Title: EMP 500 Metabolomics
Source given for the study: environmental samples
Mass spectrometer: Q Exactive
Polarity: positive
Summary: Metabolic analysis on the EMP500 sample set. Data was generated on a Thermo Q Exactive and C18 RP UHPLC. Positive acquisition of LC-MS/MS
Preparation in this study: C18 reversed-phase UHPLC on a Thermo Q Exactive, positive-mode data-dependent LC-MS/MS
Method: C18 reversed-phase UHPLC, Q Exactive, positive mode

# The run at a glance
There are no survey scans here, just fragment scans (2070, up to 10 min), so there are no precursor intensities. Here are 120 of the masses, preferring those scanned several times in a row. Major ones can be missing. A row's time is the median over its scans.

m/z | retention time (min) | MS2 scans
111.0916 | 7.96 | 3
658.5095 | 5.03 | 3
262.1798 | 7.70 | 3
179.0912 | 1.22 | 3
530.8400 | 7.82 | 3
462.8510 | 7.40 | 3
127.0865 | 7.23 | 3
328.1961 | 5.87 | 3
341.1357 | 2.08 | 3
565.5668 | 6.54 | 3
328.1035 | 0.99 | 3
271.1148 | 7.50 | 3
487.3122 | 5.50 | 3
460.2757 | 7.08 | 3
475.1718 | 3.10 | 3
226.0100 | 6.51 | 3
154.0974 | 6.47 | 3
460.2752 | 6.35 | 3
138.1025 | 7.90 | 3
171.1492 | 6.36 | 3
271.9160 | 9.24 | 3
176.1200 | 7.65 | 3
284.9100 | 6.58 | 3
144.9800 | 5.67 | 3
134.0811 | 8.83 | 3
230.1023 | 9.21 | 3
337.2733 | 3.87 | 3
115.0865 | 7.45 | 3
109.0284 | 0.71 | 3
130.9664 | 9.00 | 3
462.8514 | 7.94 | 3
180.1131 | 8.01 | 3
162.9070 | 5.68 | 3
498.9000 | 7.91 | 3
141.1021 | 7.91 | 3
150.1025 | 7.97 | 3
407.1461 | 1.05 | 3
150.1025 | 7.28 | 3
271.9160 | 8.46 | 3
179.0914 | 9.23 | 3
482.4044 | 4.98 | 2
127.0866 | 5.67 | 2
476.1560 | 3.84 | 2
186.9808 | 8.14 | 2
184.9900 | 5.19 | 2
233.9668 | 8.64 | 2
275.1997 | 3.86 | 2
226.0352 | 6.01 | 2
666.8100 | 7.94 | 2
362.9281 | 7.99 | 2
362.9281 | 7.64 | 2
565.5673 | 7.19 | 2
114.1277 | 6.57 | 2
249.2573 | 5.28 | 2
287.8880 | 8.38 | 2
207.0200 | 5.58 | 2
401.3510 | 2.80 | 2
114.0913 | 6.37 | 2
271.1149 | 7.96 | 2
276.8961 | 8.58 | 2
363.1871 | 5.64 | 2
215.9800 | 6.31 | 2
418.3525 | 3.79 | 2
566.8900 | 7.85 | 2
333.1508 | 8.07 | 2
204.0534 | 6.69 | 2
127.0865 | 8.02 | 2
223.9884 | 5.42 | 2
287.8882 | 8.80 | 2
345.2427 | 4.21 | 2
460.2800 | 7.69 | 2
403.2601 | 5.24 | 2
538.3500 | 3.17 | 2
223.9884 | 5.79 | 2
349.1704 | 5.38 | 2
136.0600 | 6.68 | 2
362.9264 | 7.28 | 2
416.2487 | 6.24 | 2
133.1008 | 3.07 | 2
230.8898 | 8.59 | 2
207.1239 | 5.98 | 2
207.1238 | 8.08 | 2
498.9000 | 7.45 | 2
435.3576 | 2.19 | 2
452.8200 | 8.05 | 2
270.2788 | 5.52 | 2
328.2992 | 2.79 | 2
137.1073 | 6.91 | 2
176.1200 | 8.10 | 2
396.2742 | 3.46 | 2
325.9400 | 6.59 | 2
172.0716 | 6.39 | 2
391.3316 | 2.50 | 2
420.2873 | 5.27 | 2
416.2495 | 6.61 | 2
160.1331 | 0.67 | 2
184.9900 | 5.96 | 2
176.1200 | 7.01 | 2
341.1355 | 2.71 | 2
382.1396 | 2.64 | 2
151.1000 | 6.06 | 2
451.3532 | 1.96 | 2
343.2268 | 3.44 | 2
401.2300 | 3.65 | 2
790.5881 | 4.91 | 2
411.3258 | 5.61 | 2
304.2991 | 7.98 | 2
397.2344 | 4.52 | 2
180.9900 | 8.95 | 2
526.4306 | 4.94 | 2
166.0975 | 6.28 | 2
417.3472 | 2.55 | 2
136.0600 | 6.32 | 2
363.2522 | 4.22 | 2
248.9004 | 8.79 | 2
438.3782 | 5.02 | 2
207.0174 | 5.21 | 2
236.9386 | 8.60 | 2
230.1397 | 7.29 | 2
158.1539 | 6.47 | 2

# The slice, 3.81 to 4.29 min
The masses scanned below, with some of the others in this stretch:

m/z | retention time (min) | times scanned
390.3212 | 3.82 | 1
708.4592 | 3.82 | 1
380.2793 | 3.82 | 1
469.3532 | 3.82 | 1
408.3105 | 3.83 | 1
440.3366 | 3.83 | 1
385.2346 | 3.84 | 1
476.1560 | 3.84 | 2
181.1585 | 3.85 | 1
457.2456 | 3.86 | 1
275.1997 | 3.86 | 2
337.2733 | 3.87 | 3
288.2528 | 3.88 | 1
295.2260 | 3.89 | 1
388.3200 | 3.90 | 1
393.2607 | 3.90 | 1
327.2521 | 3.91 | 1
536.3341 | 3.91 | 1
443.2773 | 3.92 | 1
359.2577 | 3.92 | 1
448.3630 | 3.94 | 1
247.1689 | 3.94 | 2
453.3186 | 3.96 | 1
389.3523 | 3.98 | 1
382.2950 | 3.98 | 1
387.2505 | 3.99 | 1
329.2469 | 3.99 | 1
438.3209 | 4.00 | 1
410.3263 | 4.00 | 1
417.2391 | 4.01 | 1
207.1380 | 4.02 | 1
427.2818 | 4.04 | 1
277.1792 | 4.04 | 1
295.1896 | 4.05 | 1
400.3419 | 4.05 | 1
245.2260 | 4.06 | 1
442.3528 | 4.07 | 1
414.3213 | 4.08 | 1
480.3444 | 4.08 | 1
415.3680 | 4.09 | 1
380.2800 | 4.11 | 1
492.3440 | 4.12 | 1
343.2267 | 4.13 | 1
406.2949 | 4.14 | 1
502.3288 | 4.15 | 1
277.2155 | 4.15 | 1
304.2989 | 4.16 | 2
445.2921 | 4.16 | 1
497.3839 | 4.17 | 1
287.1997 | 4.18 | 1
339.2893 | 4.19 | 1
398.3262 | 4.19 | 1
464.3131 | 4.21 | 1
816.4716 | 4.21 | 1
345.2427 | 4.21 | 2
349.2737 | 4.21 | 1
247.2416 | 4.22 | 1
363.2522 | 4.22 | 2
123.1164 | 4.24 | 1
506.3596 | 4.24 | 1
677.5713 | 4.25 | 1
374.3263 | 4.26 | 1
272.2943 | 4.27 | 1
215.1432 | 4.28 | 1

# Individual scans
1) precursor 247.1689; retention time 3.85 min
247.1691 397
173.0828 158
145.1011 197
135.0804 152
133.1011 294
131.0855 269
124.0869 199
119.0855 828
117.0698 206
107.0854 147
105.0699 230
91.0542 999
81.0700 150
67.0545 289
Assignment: The ion is C16H23O2+.
Annotated peaks: 67.0545 C5H7+ | 81.0700 C6H9+ | 91.0542 C7H7+ | 105.0699 C8H9+ | 107.0854 C8H11+ | 117.0698 C9H9+ | 119.0855 C9H11+ | 131.0855 C10H11+ | 133.1011 C10H13+ | 135.0804 C9H11O+ | 145.1011 C11H13+ | 247.1691 precursor

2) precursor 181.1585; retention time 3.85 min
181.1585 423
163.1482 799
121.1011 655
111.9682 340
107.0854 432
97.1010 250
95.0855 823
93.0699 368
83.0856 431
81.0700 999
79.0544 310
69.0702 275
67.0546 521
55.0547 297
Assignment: The ion is C12H21O+.
Annotated peaks: 55.0547 C4H7+ | 67.0546 C5H7+ | 69.0702 C5H9+ | 79.0544 C6H7+ | 81.0700 C6H9+ | 83.0856 C6H11+ (C6H10O lost) | 93.0699 C7H9+ (C5H12O lost) | 95.0855 C7H11+ (C5H10O lost) | 97.1010 C7H13+ (C5H8O lost) | 107.0854 C8H11+ (C4H10O lost) | 121.1011 C9H13+ (C3H8O lost) | 163.1482 C12H19+ (H2O lost) | 181.1585 precursor

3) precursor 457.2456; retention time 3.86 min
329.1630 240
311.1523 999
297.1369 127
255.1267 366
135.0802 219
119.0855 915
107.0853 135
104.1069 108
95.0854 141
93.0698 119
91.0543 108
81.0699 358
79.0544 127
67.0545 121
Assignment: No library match. Ranked ion formulas (unconfirmed): C22H38N2O6P+, score 0.10. Fragments with one fitting formula: 135.0802 C9H11O+, 119.0855 C9H11+, 107.0853 C8H11+, 104.1069 C5H14NO+, 95.0854 C7H11+, 93.0698 C7H9+, 91.0543 C7H7+, 81.0699 C6H9+, 79.0544 C6H7+, 67.0545 C5H7+.

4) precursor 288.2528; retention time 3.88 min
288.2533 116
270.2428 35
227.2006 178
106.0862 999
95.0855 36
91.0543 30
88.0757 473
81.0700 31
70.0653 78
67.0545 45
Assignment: Putatively Lauryl diethanolamide (C16H33NO3, [M+H]+): O=C(CCCCCCCCCCC)N(CCO)CCO The spectrum does not place double bonds or branches.
Annotated peaks: 67.0545 C5H7+ | 70.0653 C4H8N+ | 81.0700 C6H9+ | 88.0757 C4H10NO+ | 95.0855 C7H11+ | 106.0862 C4H12NO2+ | 227.2006 C14H27O2+ (C2H7NO lost) | 270.2428 C16H32NO2+ (H2O lost) | 288.2533 precursor

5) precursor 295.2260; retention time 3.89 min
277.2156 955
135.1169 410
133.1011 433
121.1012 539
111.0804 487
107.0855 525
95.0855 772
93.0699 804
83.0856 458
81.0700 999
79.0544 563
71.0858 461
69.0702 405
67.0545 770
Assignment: The ion is C18H31O3+.
Annotated peaks: 67.0545 C5H7+ | 69.0702 C5H9+ | 71.0858 C5H11+ | 79.0544 C6H7+ | 81.0700 C6H9+ | 83.0856 C6H11+ | 93.0699 C7H9+ | 95.0855 C7H11+ | 107.0855 C8H11+ | 111.0804 C7H11O+ | 121.1012 C9H13+ | 133.1011 C10H13+ | 135.1169 C10H15+ | 277.2156 C18H29O2+ (H2O lost)

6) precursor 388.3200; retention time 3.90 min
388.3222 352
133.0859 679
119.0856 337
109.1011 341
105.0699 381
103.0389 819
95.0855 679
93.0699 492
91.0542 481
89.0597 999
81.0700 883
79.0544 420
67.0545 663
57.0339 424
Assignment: Ion formula probably C25H42NO2+.
Annotated peaks: 57.0339 C3H5O+ | 67.0545 C5H7+ | 79.0544 C6H7+ | 81.0700 C6H9+ | 91.0542 C7H7+ | 93.0699 C7H9+ | 95.0855 C7H11+ | 105.0699 C8H9+ | 109.1011 C8H13+ | 119.0856 C9H11+ | 388.3222 precursor

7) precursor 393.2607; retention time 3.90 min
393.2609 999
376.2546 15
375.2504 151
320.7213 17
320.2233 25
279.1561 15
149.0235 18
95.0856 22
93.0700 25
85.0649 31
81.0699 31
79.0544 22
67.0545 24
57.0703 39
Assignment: Likely formula C21H38O5 ([M+Na]+, ion C21H38NaO5+).
Annotated peaks: 57.0703 C4H9+ | 67.0545 C5H7+ | 79.0544 C6H7+ | 81.0699 C6H9+ | 85.0649 C5H9O+ | 93.0700 C7H9+ | 95.0856 C7H11+ | 279.1561 C14H24NaO4+ | 375.2504 C21H36NaO4+ (H2O lost) | 393.2609 precursor

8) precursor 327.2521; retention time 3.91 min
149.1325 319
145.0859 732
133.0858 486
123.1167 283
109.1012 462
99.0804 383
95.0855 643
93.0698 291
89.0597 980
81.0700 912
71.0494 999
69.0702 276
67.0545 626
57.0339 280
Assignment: Likely formula C19H34O4 ([M+H]+, ion C19H35O4+).
Annotated peaks: 57.0339 C3H5O+ | 67.0545 C5H7+ | 69.0702 C5H9+ | 71.0494 C4H7O+ | 81.0700 C6H9+ | 93.0698 C7H9+ | 95.0855 C7H11+ | 99.0804 C6H11O+ | 109.1012 C8H13+ | 123.1167 C9H15+ | 145.0859 C7H13O3+ | 149.1325 C11H17+

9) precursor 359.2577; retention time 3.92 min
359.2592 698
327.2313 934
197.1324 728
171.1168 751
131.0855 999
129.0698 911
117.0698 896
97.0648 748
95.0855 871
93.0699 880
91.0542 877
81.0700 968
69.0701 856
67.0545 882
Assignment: The ion is C23H35O3+.
Annotated peaks: 67.0545 C5H7+ | 69.0701 C5H9+ | 81.0700 C6H9+ | 91.0542 C7H7+ | 93.0699 C7H9+ | 95.0855 C7H11+ | 97.0648 C6H9O+ | 117.0698 C9H9+ | 129.0698 C10H9+ | 131.0855 C10H11+ | 171.1168 C13H15+ | 197.1324 C15H17+ | 327.2313 C22H31O2+ (CH4O lost) | 359.2592 precursor

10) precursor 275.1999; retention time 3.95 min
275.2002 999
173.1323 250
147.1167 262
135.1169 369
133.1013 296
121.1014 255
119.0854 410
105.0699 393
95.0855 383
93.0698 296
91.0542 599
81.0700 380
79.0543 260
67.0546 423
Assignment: The ion is C18H27O2+. Likely class: Fatty Acyls.
Annotated peaks: 67.0546 C5H7+ | 79.0543 C6H7+ | 81.0700 C6H9+ | 91.0542 C7H7+ | 93.0698 C7H9+ | 95.0855 C7H11+ | 105.0699 C8H9+ | 119.0854 C9H11+ | 121.1014 C9H13+ | 133.1013 C10H13+ | 135.1169 C10H15+ | 147.1167 C11H15+ | 173.1323 C13H17+ | 275.2002 precursor

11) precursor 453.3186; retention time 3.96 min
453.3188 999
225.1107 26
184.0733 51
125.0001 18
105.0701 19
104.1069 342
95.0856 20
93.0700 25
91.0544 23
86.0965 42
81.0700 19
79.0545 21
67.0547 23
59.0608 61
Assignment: Ion formula probably C22H47NO6P+. What was isolated is the M+1 isotope of that ion.

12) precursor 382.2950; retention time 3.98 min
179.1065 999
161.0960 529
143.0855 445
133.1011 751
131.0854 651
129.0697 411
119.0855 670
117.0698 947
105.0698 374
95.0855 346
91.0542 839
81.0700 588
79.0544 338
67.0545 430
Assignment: The ion is C22H40NO4+.
Annotated peaks: 67.0545 C5H7+ | 79.0544 C6H7+ | 81.0700 C6H9+ | 91.0542 C7H7+ | 95.0855 C7H11+ | 105.0698 C8H9+ | 117.0698 C9H9+ | 119.0855 C9H11+ | 129.0697 C10H9+ | 131.0854 C10H11+ | 133.1011 C10H13+ | 143.0855 C11H11+ | 161.0960 C11H13O+ | 179.1065 C11H15O2+

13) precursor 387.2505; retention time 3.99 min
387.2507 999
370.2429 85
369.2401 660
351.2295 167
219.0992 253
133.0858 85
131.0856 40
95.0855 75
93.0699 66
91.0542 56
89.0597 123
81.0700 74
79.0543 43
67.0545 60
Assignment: Likely formula C22H36O4 ([M+Na]+, ion C22H36NaO4+).
Annotated peaks: 67.0545 C5H7+ | 79.0543 C6H7+ | 81.0700 C6H9+ | 91.0542 C7H7+ | 93.0699 C7H9+ | 95.0855 C7H11+ | 131.0856 C10H11+ | 219.0992 C11H16NaO3+ | 369.2401 C22H34NaO3+ (H2O lost) | 387.2507 precursor
Possible structures for C22H36O4 [M+Na]+ (probability): Ciprostene (calcium salt), CCCCCC(O)C=CC1C(O)CC2(C)CC(=CCCCC(=O)O)CC12 (0.46) | CCCCC(C)(O)CC=CC1C(O)CC2C=C(CCCCC(=O)O)CC21 (0.08) | Premacrophorintriol-II, CC(=CCC12OC1C(O)C(C)=CC2O)CCC=C(C)CCCC(C)(C)O (0.05) | not listed (0.41)

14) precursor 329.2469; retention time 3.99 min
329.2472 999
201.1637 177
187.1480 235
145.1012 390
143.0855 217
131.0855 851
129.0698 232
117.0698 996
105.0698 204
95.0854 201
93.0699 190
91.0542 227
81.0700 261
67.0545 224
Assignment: The ion is C22H33O2+.
Annotated peaks: 67.0545 C5H7+ | 81.0700 C6H9+ | 91.0542 C7H7+ | 93.0699 C7H9+ | 95.0854 C7H11+ | 105.0698 C8H9+ | 117.0698 C9H9+ | 129.0698 C10H9+ | 131.0855 C10H11+ | 143.0855 C11H11+ | 145.1012 C11H13+ | 187.1480 C14H19+ | 201.1637 C15H21+ | 329.2472 precursor

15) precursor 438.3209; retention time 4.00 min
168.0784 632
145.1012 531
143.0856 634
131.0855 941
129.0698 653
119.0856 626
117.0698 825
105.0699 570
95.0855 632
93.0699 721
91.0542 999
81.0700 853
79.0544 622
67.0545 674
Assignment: The ion is C25H44NO5+.
Annotated peaks: 67.0545 C5H7+ | 79.0544 C6H7+ | 81.0700 C6H9+ | 91.0542 C7H7+ | 93.0699 C7H9+ | 95.0855 C7H11+ | 105.0699 C8H9+ | 117.0698 C9H9+ | 119.0856 C9H11+ | 129.0698 C10H9+ | 131.0855 C10H11+ | 143.0856 C11H11+ | 145.1012 C11H13+ | 168.0784 C9H12O3+•

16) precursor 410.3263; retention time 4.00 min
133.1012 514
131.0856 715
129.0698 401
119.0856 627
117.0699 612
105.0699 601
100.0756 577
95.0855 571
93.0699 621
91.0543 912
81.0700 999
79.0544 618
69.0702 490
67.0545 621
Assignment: The ion is C24H44NO4+.
Annotated peaks: 67.0545 C5H7+ | 69.0702 C5H9+ | 79.0544 C6H7+ | 81.0700 C6H9+ | 91.0543 C7H7+ | 93.0699 C7H9+ | 95.0855 C7H11+ | 105.0699 C8H9+ | 117.0699 C9H9+ | 119.0856 C9H11+ | 129.0698 C10H9+ | 131.0856 C10H11+ | 133.1012 C10H13+

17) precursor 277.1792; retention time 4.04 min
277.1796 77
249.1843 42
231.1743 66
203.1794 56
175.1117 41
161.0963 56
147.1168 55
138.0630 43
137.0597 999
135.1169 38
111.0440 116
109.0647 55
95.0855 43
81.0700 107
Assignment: The ion is C17H25O3+.
Annotated peaks: 81.0700 C6H9+ | 95.0855 C7H11+ | 109.0647 C7H9O+ | 111.0440 C6H7O2+ | 137.0597 C8H9O2+ | 147.1168 C11H15+ | 161.0963 C11H13O+ | 175.1117 C12H15O+ | 203.1794 C15H23+ (C2H2O3 lost) | 231.1743 C16H23O+ (CH2O2 lost) | 249.1843 C16H25O2+ (CO lost) | 277.1796 precursor

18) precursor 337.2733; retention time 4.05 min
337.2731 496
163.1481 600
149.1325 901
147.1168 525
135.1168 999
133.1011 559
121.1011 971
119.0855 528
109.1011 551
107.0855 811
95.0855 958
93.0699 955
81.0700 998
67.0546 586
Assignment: The ion is C21H37O3+.
Annotated peaks: 67.0546 C5H7+ | 81.0700 C6H9+ | 93.0699 C7H9+ | 95.0855 C7H11+ | 107.0855 C8H11+ | 109.1011 C8H13+ | 119.0855 C9H11+ | 121.1011 C9H13+ | 133.1011 C10H13+ | 135.1168 C10H15+ | 147.1168 C11H15+ | 149.1325 C11H17+ | 163.1481 C12H19+ | 337.2731 precursor

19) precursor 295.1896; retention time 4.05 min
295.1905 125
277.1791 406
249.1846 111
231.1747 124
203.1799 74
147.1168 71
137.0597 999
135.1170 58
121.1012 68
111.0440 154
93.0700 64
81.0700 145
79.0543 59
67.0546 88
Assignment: The ion is C17H27O4+.
Annotated peaks: 67.0546 C5H7+ | 79.0543 C6H7+ | 81.0700 C6H9+ | 93.0700 C7H9+ | 111.0440 C6H7O2+ | 121.1012 C9H13+ | 135.1170 C10H15+ | 137.0597 C8H9O2+ | 147.1168 C11H15+ | 203.1799 C15H23+ (C2H4O4 lost) | 231.1747 C16H23O+ (CH2O2 + H2O lost) | 249.1846 C16H25O2+ (CH2O2 lost) | 277.1791 C17H25O3+ (H2O lost) | 295.1905 precursor

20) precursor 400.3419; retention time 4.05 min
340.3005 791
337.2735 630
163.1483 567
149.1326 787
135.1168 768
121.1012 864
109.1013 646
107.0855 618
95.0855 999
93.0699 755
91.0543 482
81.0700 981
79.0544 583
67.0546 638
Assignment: Likely formula C23H42O4 ([M+NH4]+, ion C23H46NO4+).
Annotated peaks: 67.0546 C5H7+ | 79.0544 C6H7+ | 81.0700 C6H9+ | 91.0543 C7H7+ | 93.0699 C7H9+ | 95.0855 C7H11+ | 107.0855 C8H11+ | 109.1013 C8H13+ | 121.1012 C9H13+ | 135.1168 C10H15+ | 149.1326 C11H17+ | 163.1483 C12H19+ | 337.2735 C21H37O3+

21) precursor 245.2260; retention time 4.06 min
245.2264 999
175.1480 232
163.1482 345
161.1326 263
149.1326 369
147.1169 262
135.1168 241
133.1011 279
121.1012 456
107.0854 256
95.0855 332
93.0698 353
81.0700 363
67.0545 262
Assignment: The ion is C18H29+.
Annotated peaks: 67.0545 C5H7+ | 81.0700 C6H9+ | 93.0698 C7H9+ | 95.0855 C7H11+ | 107.0854 C8H11+ | 121.1012 C9H13+ | 133.1011 C10H13+ | 135.1168 C10H15+ | 147.1169 C11H15+ (C7H14 lost) | 149.1326 C11H17+ (C7H12 lost) | 161.1326 C12H17+ (C6H12 lost) | 163.1482 C12H19+ (C6H10 lost) | 175.1480 C13H19+ (C5H10 lost) | 245.2264 precursor

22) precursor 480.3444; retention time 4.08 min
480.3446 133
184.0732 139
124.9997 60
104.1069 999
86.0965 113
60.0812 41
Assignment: The ion is C24H51NO6P+.
Annotated peaks: 60.0812 C3H10N+ | 86.0965 C5H12N+ | 104.1069 C5H14NO+ | 124.9997 C2H6O4P+ | 184.0732 C5H15NO4P+ | 480.3446 precursor

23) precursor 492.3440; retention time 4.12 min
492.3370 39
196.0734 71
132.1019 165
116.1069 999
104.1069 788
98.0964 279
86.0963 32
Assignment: A weak lead: LPC O-17:2, C25H50NO6P, [M+H]+.
Annotated peaks: 98.0964 C6H12N+ | 104.1069 C5H14NO+ | 116.1069 C6H14NO+ | 132.1019 C6H14NO2+ | 196.0734 C6H15NO4P+

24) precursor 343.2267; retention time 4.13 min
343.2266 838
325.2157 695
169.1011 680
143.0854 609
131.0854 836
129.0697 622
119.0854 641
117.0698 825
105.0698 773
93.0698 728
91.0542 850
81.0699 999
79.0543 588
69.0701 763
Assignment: The ion is C22H31O3+.
Annotated peaks: 69.0701 C5H9+ | 79.0543 C6H7+ | 81.0699 C6H9+ | 91.0542 C7H7+ | 93.0698 C7H9+ | 105.0698 C8H9+ | 117.0698 C9H9+ | 119.0854 C9H11+ | 129.0697 C10H9+ | 131.0854 C10H11+ | 143.0854 C11H11+ | 169.1011 C13H13+ | 325.2157 C22H29O2+ (H2O lost) | 343.2266 precursor

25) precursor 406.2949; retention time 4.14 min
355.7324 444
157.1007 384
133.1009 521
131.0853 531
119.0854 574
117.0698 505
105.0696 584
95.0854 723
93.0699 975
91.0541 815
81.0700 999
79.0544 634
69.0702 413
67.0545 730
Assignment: The ion is C24H40NO4+.
Annotated peaks: 67.0545 C5H7+ | 69.0702 C5H9+ | 79.0544 C6H7+ | 81.0700 C6H9+ | 91.0541 C7H7+ | 93.0699 C7H9+ | 95.0854 C7H11+ | 105.0696 C8H9+ | 117.0698 C9H9+ | 119.0854 C9H11+ | 131.0853 C10H11+ | 133.1009 C10H13+ | 157.1007 C12H13+

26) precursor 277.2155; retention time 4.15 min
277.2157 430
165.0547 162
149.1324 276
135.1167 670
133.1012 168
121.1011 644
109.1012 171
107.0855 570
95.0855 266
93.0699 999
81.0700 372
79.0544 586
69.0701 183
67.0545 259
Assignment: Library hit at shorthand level: FA 18:3;O | C18H30O3 | [M+H-H2O]+.
Annotated peaks: 67.0545 C5H7+ | 69.0701 C5H9+ | 79.0544 C6H7+ | 81.0700 C6H9+ | 93.0699 C7H9+ | 95.0855 C7H11+ | 107.0855 C8H11+ | 109.1012 C8H13+ | 121.1011 C9H13+ | 133.1012 C10H13+ | 135.1167 C10H15+ | 149.1324 C11H17+ | 277.2157 precursor

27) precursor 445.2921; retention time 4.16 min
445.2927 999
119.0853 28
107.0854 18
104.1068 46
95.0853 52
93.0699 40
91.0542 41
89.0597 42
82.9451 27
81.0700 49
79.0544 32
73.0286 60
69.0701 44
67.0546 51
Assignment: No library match. No confident formula. Fragments with one fitting formula: 119.0853 C9H11+, 107.0854 C8H11+, 104.1068 C5H14NO+, 95.0853 C7H11+, 93.0699 C7H9+, 91.0542 C7H7+, 89.0597 C4H9O2+, 81.0700 C6H9+, 79.0544 C6H7+, 73.0286 C3H5O2+, 69.0701 C5H9+, 67.0546 C5H7+. Possible markers: 104.1068 (choline), 91.0542 (benzyl or tropylium), 89.0597 (polyethylene glycol unit).

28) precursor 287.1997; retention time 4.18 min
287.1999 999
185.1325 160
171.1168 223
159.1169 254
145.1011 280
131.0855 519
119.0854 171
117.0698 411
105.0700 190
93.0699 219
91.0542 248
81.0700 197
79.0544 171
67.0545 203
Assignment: The ion is C19H27O2+.
Annotated peaks: 67.0545 C5H7+ | 79.0544 C6H7+ | 81.0700 C6H9+ | 91.0542 C7H7+ | 93.0699 C7H9+ | 105.0700 C8H9+ | 117.0698 C9H9+ | 119.0854 C9H11+ | 131.0855 C10H11+ | 145.1011 C11H13+ | 159.1169 C12H15+ | 171.1168 C13H15+ | 185.1325 C14H17+ | 287.1999 precursor

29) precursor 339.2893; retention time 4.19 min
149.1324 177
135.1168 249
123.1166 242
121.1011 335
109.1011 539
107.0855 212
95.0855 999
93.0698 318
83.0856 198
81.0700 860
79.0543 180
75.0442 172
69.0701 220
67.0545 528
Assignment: The ion is C21H39O3+.
Annotated peaks: 67.0545 C5H7+ | 69.0701 C5H9+ | 75.0442 C3H7O2+ | 79.0543 C6H7+ | 81.0700 C6H9+ | 83.0856 C6H11+ | 93.0698 C7H9+ | 95.0855 C7H11+ | 107.0855 C8H11+ | 109.1011 C8H13+ | 121.1011 C9H13+ | 123.1166 C9H15+ | 135.1168 C10H15+ | 149.1324 C11H17+

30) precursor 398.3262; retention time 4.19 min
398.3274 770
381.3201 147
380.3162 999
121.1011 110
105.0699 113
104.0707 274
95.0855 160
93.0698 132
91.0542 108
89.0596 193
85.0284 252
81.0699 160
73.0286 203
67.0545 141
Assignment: The ion is C23H44NO4+.
Annotated peaks: 67.0545 C5H7+ | 73.0286 C3H5O2+ | 81.0699 C6H9+ | 85.0284 C4H5O2+ | 91.0542 C7H7+ | 93.0698 C7H9+ | 95.0855 C7H11+ | 104.0707 C4H10NO2+ | 105.0699 C8H9+ | 121.1011 C9H13+ | 380.3162 C23H42NO3+ (H2O lost) | 398.3274 precursor

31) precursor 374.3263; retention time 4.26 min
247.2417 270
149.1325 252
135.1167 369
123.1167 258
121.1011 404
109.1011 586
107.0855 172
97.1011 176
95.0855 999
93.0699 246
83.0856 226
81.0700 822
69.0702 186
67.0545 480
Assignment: Tentative: MG 18:1 (C21H40O4, [M+NH4]+).
Annotated peaks: 81.0700 C6H9+ | 83.0856 C6H11+ | 93.0699 C7H9+ | 95.0855 C7H11+ | 97.1011 C7H13+ | 107.0855 C8H11+ | 109.1011 C8H13+ | 121.1011 C9H13+ | 123.1167 C9H15+ | 135.1167 C10H15+ | 149.1325 C11H17+ | 247.2417 C18H31+

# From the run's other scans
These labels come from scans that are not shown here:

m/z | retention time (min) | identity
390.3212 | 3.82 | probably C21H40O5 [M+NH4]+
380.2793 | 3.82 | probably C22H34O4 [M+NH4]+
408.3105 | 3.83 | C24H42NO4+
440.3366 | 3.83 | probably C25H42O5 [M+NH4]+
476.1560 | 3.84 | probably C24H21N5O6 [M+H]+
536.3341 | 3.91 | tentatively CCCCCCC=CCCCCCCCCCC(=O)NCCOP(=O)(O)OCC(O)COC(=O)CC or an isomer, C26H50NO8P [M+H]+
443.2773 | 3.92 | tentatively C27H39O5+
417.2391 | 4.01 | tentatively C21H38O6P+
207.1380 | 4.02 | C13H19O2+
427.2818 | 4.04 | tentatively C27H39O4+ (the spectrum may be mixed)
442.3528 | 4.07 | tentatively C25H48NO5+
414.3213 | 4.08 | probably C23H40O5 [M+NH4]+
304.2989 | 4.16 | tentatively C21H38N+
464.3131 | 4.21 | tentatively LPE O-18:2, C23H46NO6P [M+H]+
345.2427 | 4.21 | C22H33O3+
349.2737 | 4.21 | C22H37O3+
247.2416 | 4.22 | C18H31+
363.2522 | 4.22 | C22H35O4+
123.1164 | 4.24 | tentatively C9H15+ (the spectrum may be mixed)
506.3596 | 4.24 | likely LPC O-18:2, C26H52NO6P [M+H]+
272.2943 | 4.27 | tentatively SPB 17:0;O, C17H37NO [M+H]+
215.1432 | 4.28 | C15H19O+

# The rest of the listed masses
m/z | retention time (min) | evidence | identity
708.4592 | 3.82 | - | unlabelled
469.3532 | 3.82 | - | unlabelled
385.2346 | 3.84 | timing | probably [M+Na]+ of the molecule that gives 380.2793 (C22H34O4)
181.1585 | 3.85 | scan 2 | C12H21O+
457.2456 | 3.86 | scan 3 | unlabelled
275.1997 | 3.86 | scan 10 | C18H27O2+
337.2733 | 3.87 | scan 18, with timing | probably [M+H-2H2O]+ of the molecule that gives 390.3212 (C21H40O5)
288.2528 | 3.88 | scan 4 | putatively Lauryl diethanolamide or an isomer, C16H33NO3 [M+H]+, usually a lab contaminant
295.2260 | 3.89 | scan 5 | C18H31O3+
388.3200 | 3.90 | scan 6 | tentatively C25H42NO2+
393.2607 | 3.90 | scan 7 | probably C21H38O5 [M+Na]+
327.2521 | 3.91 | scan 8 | probably C19H34O4 [M+H]+
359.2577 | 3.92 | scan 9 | C23H35O3+
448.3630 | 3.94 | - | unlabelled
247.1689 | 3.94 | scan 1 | C16H23O2+
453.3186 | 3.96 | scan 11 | perhaps an isotope peak of C22H47NO6P+
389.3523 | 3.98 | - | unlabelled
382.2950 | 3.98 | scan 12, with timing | probably [M+NH4]+ of the molecule that gives 387.2505 (C22H36O4)
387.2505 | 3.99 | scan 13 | probably C22H36O4 [M+Na]+
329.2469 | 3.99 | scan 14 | C22H33O2+
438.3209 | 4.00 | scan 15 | C25H44NO5+
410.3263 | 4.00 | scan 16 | C24H44NO4+
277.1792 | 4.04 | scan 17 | C17H25O3+
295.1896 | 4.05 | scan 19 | C17H27O4+
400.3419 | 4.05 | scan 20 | probably C23H42O4 [M+NH4]+
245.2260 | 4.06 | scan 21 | C18H29+
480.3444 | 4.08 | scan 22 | C24H51NO6P+
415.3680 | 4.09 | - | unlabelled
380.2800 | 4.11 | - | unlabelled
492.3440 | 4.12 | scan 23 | tentatively LPC O-17:2, C25H50NO6P [M+H]+
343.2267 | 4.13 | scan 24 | C22H31O3+
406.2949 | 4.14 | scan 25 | C24H40NO4+
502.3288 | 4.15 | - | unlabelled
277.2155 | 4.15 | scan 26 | putatively FA 18:3;O, C18H30O3 [M+H-H2O]+
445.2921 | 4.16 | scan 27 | unlabelled
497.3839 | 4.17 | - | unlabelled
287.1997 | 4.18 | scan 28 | C19H27O2+
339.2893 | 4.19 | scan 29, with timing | probably [M+H-H2O]+ of the molecule that gives 374.3263 (tentatively MG 18:1 or an isomer)
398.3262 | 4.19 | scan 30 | C23H44NO4+
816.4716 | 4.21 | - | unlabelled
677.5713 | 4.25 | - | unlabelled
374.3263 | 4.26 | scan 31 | tentatively MG 18:1 or an isomer, C21H40O4 [M+NH4]+

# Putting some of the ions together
- At 3.82 min, 2 masses probably come from one molecule, C21H40O5: 390.3212 [M+NH4]+ and 337.2733 [M+H-2H2O]+.
- At 3.82 min, 2 masses probably come from one molecule, C22H34O4: 380.2793 [M+NH4]+ and 385.2346 [M+Na]+.
- At 3.99 min, 2 masses probably come from one molecule, C22H36O4: 387.2505 [M+Na]+ and 382.2950 [M+NH4]+.
- At 4.26 min, 2 masses probably come from one molecule, tentatively MG 18:1 or an isomer (C21H40O4): 374.3263 [M+NH4]+ and 339.2893 [M+H-H2O]+.